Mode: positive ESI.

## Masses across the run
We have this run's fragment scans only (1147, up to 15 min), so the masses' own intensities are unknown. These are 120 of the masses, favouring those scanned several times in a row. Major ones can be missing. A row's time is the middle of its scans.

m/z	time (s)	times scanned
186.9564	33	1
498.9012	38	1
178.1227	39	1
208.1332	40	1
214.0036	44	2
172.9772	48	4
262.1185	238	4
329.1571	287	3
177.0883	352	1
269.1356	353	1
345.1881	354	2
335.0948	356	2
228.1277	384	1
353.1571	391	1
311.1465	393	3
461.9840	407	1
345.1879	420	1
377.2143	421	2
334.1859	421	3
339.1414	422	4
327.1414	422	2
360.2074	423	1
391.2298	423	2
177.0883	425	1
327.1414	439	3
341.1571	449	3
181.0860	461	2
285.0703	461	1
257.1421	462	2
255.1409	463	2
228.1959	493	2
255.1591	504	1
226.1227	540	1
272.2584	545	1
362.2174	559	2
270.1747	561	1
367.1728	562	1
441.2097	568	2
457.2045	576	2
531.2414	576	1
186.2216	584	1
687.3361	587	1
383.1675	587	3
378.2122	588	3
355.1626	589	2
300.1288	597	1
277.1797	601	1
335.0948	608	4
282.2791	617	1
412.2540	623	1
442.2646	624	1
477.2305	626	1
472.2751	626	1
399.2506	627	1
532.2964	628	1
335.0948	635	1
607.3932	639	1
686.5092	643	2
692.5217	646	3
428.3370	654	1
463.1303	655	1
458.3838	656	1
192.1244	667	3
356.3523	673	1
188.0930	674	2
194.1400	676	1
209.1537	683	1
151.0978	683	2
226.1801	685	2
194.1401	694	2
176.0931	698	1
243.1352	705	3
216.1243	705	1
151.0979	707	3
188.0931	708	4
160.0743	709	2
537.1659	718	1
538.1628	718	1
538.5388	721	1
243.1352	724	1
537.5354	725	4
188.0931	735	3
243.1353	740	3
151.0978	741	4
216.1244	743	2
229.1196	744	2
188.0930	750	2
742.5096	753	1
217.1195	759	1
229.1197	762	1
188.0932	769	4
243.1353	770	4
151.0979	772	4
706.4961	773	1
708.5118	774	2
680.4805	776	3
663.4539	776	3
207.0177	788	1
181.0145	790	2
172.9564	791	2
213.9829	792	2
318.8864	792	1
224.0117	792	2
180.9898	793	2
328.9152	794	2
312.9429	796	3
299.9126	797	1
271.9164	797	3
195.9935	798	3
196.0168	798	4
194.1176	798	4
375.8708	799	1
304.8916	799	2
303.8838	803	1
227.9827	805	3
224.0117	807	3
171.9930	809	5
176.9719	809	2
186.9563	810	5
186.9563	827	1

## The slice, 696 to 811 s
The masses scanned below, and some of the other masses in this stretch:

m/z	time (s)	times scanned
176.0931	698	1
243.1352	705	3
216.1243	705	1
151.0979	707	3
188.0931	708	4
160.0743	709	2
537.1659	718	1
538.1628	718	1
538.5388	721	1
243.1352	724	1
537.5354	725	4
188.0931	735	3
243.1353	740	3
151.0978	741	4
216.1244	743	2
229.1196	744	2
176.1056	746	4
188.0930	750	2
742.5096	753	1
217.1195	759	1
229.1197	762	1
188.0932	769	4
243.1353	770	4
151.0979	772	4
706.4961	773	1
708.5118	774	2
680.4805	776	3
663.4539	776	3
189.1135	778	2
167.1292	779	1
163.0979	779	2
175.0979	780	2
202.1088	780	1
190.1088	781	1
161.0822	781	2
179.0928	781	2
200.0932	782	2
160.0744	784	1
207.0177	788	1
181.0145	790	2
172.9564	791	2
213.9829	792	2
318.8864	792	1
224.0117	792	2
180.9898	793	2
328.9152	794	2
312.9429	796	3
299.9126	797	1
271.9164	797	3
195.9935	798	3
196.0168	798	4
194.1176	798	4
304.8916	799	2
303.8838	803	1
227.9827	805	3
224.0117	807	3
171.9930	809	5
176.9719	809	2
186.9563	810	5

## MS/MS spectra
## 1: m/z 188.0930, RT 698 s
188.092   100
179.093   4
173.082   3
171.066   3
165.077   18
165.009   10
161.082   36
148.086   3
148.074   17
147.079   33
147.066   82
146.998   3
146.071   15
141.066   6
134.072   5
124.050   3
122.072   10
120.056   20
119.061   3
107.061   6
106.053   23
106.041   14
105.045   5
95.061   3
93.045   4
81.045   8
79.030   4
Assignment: Ion formula C9H10N5+; adduct and structure open.

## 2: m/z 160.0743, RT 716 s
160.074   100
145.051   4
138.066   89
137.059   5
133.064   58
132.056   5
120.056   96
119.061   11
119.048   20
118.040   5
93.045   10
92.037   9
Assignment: Precursor loses HCN to 133.064. By mass alone: 120.056 C6H6N3+, 119.061 C7H7N2+, 118.040 C6H4N3+, 93.045 C5H5N2+.

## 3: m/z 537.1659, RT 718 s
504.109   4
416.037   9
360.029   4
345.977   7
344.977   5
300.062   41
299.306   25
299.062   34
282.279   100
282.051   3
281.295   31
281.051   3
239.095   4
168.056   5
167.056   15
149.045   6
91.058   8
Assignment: By mass alone: 168.056 C10H6N3+, 149.045 C5H9O5+.

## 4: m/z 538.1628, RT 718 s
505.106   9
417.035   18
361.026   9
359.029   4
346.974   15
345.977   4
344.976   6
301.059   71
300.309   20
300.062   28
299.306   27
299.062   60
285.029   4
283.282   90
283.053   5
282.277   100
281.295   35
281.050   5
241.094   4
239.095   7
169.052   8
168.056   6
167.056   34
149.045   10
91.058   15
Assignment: By mass alone: 168.056 C10H6N3+, 149.045 C5H9O5+.

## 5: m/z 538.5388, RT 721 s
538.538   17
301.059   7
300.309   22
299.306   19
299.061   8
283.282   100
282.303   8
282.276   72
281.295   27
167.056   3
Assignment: Ion formula C34H69N2O2+; adduct and structure open. The selected precursor is its M+1 isotope peak.

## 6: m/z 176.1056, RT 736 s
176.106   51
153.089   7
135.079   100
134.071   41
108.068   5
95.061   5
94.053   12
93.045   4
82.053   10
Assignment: By mass alone: 134.071 C7H8N3+.

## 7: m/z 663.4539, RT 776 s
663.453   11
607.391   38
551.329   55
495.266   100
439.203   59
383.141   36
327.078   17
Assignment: [M+H]+, C42H63O4P, c1c(C(C)(C)C)ccc(OP(=O)(Oc2ccc(C(C)(C)C)cc2C(C)(C)C)Oc2ccc(C(C)(C)C)cc2C(C)(C)C)c1C(C)(C)C, Tris(2,4-di-tert-butylphenyl)phosphate [level 2]. Compound class: Organic acids and derivatives / Organic phosphoric acids and derivatives.
Peaks:
  m/z 663.453 precursor
  m/z 607.391 C38H56O4P+ (C4H8 lost)
  m/z 551.329 C34H48O4P+
  m/z 495.266 C30H40O4P+
  m/z 439.203 C26H32O4P+
  m/z 383.141 C22H24O4P+

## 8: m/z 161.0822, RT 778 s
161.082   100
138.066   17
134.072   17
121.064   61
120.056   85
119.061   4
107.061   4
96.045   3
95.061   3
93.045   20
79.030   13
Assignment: Ion formula C8H9N4+; adduct and structure open.
Peaks:
  m/z 161.082 precursor
  m/z 134.072 C7H8N3+ (HCN lost)
  m/z 121.064 C6H7N3+•
  m/z 120.056 C6H6N3+ (C2H3N lost)
  m/z 119.061 C7H7N2+ (CH2N2 lost)
  m/z 107.061 C6H7N2+ (C2H2N2 lost)
  m/z 95.061 C5H7N2+ (C3H2N2 lost)
  m/z 93.045 C5H5N2+ (C3H4N2 lost)
  m/z 79.030 C4H3N2+ (C4H6N2 lost)

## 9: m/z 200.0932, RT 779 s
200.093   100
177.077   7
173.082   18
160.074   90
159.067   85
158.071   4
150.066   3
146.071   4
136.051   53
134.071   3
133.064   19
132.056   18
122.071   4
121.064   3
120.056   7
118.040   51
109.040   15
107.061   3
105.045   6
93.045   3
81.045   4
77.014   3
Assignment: Ion formula C10H10N5+; adduct and structure open.
Peaks:
  m/z 200.093 precursor
  m/z 173.082 C9H9N4+ (HCN lost)
  m/z 160.074 C8H8N4+•
  m/z 159.067 C8H7N4+ (C2H3N lost)
  m/z 158.071 C9H8N3+ (CH2N2 lost)
  m/z 146.071 C8H8N3+ (C2H2N2 lost)
  m/z 133.064 C7H7N3+•
  m/z 132.056 C7H6N3+ (C3H4N2 lost)
  m/z 122.071 C6H8N3+ (C4H2N2 lost)
  m/z 120.056 C6H6N3+ (C4H4N2 lost)
  m/z 118.040 C6H4N3+ (C4H6N2 lost)
  m/z 105.045 C6H5N2+ (C4H5N3 lost)
  m/z 81.045 C4H5N2+

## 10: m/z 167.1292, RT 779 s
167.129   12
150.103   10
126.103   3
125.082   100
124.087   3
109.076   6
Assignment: Ion C8H15N4+, likely [M+H]+ of C8H14N4; structure open.
Peaks:
  m/z 167.129 precursor
  m/z 150.103 C8H12N3+ (NH3 lost)
  m/z 125.082 C5H9N4+ (C3H6 lost)
  m/z 109.076 C6H9N2+ (C2H6N2 lost)

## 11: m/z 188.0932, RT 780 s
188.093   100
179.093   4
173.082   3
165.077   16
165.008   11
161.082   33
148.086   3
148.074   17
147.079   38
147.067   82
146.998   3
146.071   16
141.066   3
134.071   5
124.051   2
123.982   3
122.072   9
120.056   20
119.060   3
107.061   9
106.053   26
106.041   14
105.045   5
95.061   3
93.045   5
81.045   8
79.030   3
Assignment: Ion formula C9H10N5+; adduct and structure open.
Peaks:
  m/z 188.093 precursor
  m/z 161.082 C8H9N4+ (HCN lost)
  m/z 148.074 C7H8N4+•
  m/z 147.079 C8H9N3+•
  m/z 147.067 C7H7N4+ (C2H3N lost)
  m/z 146.071 C8H8N3+ (CH2N2 lost)
  m/z 134.071 C7H8N3+ (C2H2N2 lost)
  m/z 122.072 C6H8N3+ (C3H2N2 lost)
  m/z 120.056 C6H6N3+ (C3H4N2 lost)
  m/z 107.061 C6H7N2+ (C3H3N3 lost)
  m/z 106.053 C6H6N2+•
  m/z 106.041 C5H4N3+ (C4H6N2 lost)
  m/z 105.045 C6H5N2+ (C3H5N3 lost)
  m/z 93.045 C5H5N2+ (C4H5N3 lost)
  m/z 81.045 C4H5N2+

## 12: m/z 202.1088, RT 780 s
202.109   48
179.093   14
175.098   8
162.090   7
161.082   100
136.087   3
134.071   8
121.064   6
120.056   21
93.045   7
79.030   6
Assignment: Ion formula C10H12N5+; adduct and structure open.
Peaks:
  m/z 202.109 precursor
  m/z 175.098 C9H11N4+ (HCN lost)
  m/z 161.082 C8H9N4+ (C2H3N lost)
  m/z 134.071 C7H8N3+ (C3H4N2 lost)
  m/z 120.056 C6H6N3+ (C4H6N2 lost)
  m/z 93.045 C5H5N2+
  m/z 79.030 C4H3N2+

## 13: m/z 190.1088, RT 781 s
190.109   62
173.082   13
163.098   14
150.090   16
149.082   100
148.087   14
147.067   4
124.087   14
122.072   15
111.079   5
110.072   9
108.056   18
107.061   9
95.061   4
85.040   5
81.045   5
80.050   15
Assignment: Ion formula C9H12N5+; adduct and structure open.
Peaks:
  m/z 190.109 precursor
  m/z 173.082 C9H9N4+ (NH3 lost)
  m/z 163.098 C8H11N4+ (HCN lost)
  m/z 150.090 C7H10N4+•
  m/z 149.082 C7H9N4+ (C2H3N lost)
  m/z 148.087 C8H10N3+ (CH2N2 lost)
  m/z 124.087 C6H10N3+ (C3H2N2 lost)
  m/z 122.072 C6H8N3+ (C3H4N2 lost)
  m/z 110.072 C5H8N3+ (C4H4N2 lost)
  m/z 108.056 C5H6N3+ (C4H6N2 lost)
  m/z 107.061 C6H7N2+ (C3H5N3 lost)
  m/z 81.045 C4H5N2+
  m/z 80.050 C5H6N+

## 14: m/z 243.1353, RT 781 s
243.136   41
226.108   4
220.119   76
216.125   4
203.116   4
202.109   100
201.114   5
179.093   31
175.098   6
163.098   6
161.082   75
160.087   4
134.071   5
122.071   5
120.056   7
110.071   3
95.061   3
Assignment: Ion formula C12H15N6+; adduct and structure open. This ion alone may not settle the call.
Peaks:
  m/z 243.136 precursor
  m/z 216.125 C11H14N5+ (HCN lost)
  m/z 202.109 C10H12N5+ (C2H3N lost)
  m/z 201.114 C11H13N4+ (CH2N2 lost)
  m/z 175.098 C9H11N4+ (C3H4N2 lost)
  m/z 163.098 C8H11N4+ (C4H4N2 lost)
  m/z 161.082 C8H9N4+ (C4H6N2 lost)
  m/z 134.071 C7H8N3+
  m/z 122.071 C6H8N3+
  m/z 120.056 C6H6N3+

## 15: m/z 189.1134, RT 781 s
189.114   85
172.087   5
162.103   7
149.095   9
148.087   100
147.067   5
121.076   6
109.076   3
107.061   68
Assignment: Ion formula C10H13N4+; adduct and structure open.
Peaks:
  m/z 189.114 precursor
  m/z 172.087 C10H10N3+ (NH3 lost)
  m/z 162.103 C9H12N3+ (HCN lost)
  m/z 148.087 C8H10N3+ (C2H3N lost)
  m/z 147.067 C7H7N4+ (C3H6 lost)
  m/z 121.076 C7H9N2+ (C3H4N2 lost)
  m/z 107.061 C6H7N2+ (C4H6N2 lost)

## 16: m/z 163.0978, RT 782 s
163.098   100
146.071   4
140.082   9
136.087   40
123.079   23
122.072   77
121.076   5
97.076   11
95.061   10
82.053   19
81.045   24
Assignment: Ion formula C8H11N4+; adduct and structure open.
Peaks:
  m/z 163.098 precursor
  m/z 146.071 C8H8N3+ (NH3 lost)
  m/z 136.087 C7H10N3+ (HCN lost)
  m/z 123.079 C6H9N3+•
  m/z 122.072 C6H8N3+ (C2H3N lost)
  m/z 121.076 C7H9N2+ (CH2N2 lost)
  m/z 97.076 C5H9N2+ (C3H2N2 lost)
  m/z 95.061 C5H7N2+ (C3H4N2 lost)
  m/z 81.045 C4H5N2+ (C4H6N2 lost)

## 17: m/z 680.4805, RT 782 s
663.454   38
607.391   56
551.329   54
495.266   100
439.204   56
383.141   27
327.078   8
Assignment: Elutes with scan 7, and the two masses fit one molecule, C42H63O4P, as [M+H]+ there and [M+NH4]+ here. [M+NH4]+ of C42H63O4P: Tris(2,4-di-tert-butylphenyl)phosphate, CC(C)(C)c1ccc(OP(=O)(Oc2ccc(C(C)(C)C)cc2C(C)(C)C)Oc2ccc(C(C)(C)C)cc2C(C)(C)C)c(C(C)(C)C)c1, or an isomer much like it. Class: Organic phosphoric acids and derivatives.
Candidates for C42H63O4P [M+NH4]+, with the chance of each:
  Tris(2,4-di-tert-butylphenyl)phosphate, CC(C)(C)c1ccc(OP(=O)(Oc2ccc(C(C)(C)C)cc2C(C)(C)C)Oc2ccc(C(C)(C)C)cc2C(C)(C)C)c(C(C)(C)C)c1 (42%)
  something else (58%)
Peaks:
  m/z 663.454 C42H64O4P+ (NH3 lost)
  m/z 607.391 C38H56O4P+ (C4H11N lost)
  m/z 551.329 C34H48O4P+
  m/z 495.266 C30H40O4P+
  m/z 439.204 C26H32O4P+
  m/z 383.141 C22H24O4P+

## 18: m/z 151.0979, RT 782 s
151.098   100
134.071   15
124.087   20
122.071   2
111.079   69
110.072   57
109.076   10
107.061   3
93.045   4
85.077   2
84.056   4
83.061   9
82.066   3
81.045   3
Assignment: Ion formula C7H11N4+; adduct and structure open.
Peaks:
  m/z 151.098 precursor
  m/z 134.071 C7H8N3+ (NH3 lost)
  m/z 124.087 C6H10N3+ (HCN lost)
  m/z 110.072 C5H8N3+ (C2H3N lost)
  m/z 109.076 C6H9N2+ (CH2N2 lost)
  m/z 93.045 C5H5N2+ (C2H6N2 lost)
  m/z 84.056 C3H6N3+ (C4H5N lost)
  m/z 83.061 C4H7N2+ (C3H4N2 lost)
  m/z 82.066 C5H8N+ (C2H3N3 lost)
  m/z 81.045 C4H5N2+ (C3H6N2 lost)

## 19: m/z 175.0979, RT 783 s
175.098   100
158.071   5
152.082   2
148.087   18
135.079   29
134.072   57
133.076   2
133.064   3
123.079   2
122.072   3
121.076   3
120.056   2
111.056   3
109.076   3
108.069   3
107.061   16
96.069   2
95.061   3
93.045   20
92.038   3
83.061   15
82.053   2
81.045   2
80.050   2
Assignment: Ion formula C9H11N4+; adduct and structure open.
Peaks:
  m/z 175.098 precursor
  m/z 158.071 C9H8N3+ (NH3 lost)
  m/z 148.087 C8H10N3+ (HCN lost)
  m/z 135.079 C7H9N3+•
  m/z 134.072 C7H8N3+ (C2H3N lost)
  m/z 122.072 C6H8N3+ (C3H3N lost)
  m/z 121.076 C7H9N2+ (C2H2N2 lost)
  m/z 109.076 C6H9N2+ (C3H2N2 lost)
  m/z 107.061 C6H7N2+ (C3H4N2 lost)
  m/z 95.061 C5H7N2+ (C4H4N2 lost)
  m/z 93.045 C5H5N2+ (C4H6N2 lost)
  m/z 83.061 C4H7N2+ (C5H4N2 lost)
  m/z 80.050 C5H6N+ (C4H5N3 lost)

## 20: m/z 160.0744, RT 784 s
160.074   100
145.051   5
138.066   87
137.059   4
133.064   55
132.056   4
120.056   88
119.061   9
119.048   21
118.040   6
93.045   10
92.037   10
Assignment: Precursor loses HCN to 133.064. By mass alone: 145.051 C7H5N4+, 120.056 C6H6N3+, 119.061 C7H7N2+, 118.040 C6H4N3+, 93.045 C5H5N2+.

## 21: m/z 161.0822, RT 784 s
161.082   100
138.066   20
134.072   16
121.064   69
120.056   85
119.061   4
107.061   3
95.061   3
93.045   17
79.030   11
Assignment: Ion formula C8H9N4+; adduct and structure open.
Peaks:
  m/z 161.082 precursor
  m/z 134.072 C7H8N3+ (HCN lost)
  m/z 121.064 C6H7N3+•
  m/z 120.056 C6H6N3+ (C2H3N lost)
  m/z 119.061 C7H7N2+ (CH2N2 lost)
  m/z 93.045 C5H5N2+ (C3H4N2 lost)
  m/z 79.030 C4H3N2+ (C4H6N2 lost)

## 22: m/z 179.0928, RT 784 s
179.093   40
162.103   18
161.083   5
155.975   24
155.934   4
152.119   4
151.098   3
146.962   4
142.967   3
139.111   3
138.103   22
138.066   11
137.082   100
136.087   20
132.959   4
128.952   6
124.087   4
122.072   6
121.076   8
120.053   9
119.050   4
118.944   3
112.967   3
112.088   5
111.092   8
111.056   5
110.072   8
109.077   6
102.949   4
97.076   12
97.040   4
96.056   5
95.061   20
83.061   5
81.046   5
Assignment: Best ion formula, uncertain: C8H11N4O+.
Peaks:
  m/z 179.093 precursor
  m/z 161.083 C8H9N4+ (H2O lost)
  m/z 138.066 C6H8N3O+ (C2H3N lost)
  m/z 137.082 C6H9N4+ (C2H2O lost)
  m/z 136.087 C7H10N3+ (HNCO lost)
  m/z 124.087 C6H10N3+ (C2HNO lost)
  m/z 122.072 C6H8N3+ (C2H3NO lost)
  m/z 121.076 C7H9N2+ (CH2N2O lost)
  m/z 112.088 C5H10N3+ (C3HNO lost)
  m/z 111.092 C6H11N2+ (C2N2O lost)
  m/z 111.056 C5H7N2O+ (C3H4N2 lost)
  m/z 110.072 C5H8N3+ (C3H3NO lost)
  m/z 109.077 C6H9N2+ (C2H2N2O lost)
  m/z 97.076 C5H9N2+ (C3H2N2O lost)
  m/z 97.040 C4H5N2O+ (C4H6N2 lost)
  m/z 96.056 C4H6N3+ (C4H5NO lost)
  m/z 95.061 C5H7N2+ (C3H4N2O lost)
  m/z 83.061 C4H7N2+ (C4H4N2O lost)
  m/z 81.046 C4H5N2+ (C4H6N2O lost)

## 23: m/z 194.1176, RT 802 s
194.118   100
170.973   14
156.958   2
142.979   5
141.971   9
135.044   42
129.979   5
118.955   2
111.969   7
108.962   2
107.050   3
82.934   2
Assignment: Ion formula C11H16NO2+; adduct and structure open.
Candidates for C11H16NO2 [M]+, with the chance of each:
  (4-carboxyphenyl)methyl-trimethylazanium, C[N+](C)(C)Cc1ccc(C(=O)O)cc1 (49%)
  something else (51%)
Peaks:
  m/z 194.118 precursor
  m/z 135.044 C8H7O2+ (C3H9N lost)
  m/z 107.050 C7H7O+ (C4H9NO lost)

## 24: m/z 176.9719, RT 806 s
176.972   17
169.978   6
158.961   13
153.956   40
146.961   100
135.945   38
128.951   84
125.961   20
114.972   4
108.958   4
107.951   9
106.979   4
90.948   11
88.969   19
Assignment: Likely inorganic or metal-containing ion.

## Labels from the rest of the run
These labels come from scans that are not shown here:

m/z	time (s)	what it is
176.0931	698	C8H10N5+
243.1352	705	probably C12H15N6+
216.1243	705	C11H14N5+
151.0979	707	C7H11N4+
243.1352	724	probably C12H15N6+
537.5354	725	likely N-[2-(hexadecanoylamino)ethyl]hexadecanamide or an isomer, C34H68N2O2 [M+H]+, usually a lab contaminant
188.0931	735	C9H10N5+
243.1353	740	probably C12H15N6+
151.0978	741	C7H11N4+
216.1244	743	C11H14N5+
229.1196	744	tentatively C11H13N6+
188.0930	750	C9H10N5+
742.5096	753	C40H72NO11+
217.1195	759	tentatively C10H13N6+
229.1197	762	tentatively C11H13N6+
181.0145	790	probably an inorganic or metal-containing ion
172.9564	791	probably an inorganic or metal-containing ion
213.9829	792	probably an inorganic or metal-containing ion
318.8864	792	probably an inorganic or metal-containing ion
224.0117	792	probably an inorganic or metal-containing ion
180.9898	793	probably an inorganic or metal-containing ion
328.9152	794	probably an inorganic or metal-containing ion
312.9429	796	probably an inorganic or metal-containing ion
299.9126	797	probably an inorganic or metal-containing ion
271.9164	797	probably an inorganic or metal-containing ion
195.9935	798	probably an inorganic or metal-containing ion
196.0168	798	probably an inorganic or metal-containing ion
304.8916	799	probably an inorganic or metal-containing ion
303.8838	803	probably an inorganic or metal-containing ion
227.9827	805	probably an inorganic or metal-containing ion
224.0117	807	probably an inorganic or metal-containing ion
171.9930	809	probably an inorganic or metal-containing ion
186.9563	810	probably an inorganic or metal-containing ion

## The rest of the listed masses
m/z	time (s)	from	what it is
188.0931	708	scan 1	probably C9H10N5+
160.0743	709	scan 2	unlabelled
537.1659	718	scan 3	unlabelled
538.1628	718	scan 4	unlabelled
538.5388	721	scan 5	perhaps an isotope peak of C34H69N2O2+
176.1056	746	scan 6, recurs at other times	unlabelled (perhaps background, or a peak's tail)
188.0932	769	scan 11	C9H10N5+
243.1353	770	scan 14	probably C12H15N6+
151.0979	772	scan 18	C7H11N4+
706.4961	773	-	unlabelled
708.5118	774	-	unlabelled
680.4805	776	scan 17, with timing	probably [M+NH4]+ of the molecule that gives 663.4539 (putatively Tris(2,4-di-tert-butylphenyl)phosphate), usually a lab contaminant
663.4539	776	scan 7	putatively Tris(2,4-di-tert-butylphenyl)phosphate, C42H63O4P [M+H]+, usually a lab contaminant
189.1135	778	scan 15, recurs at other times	C10H13N4+ (perhaps background, or a peak's tail)
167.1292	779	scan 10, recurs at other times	probably C8H14N4 [M+H]+ (perhaps background, or a peak's tail)
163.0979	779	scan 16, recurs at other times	C8H11N4+ (perhaps background, or a peak's tail)
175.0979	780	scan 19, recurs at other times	C9H11N4+ (perhaps background, or a peak's tail)
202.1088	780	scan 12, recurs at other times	C10H12N5+ (perhaps background, or a peak's tail)
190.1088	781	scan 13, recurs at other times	C9H12N5+ (perhaps background, or a peak's tail)
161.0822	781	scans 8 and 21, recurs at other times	C8H9N4+ (perhaps background, or a peak's tail)
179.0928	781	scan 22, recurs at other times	tentatively C8H11N4O+ (perhaps background, or a peak's tail)
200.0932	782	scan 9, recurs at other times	C10H10N5+ (perhaps background, or a peak's tail)
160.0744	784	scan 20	unlabelled
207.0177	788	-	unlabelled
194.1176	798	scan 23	C11H16NO2+
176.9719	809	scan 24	probably an inorganic or metal-containing ion

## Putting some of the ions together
- At 776 s, 2 masses probably come from one molecule, putatively Tris(2,4-di-tert-butylphenyl)phosphate (C42H63O4P), usually a lab contaminant: 663.4539 [M+H]+ and 680.4805 [M+NH4]+.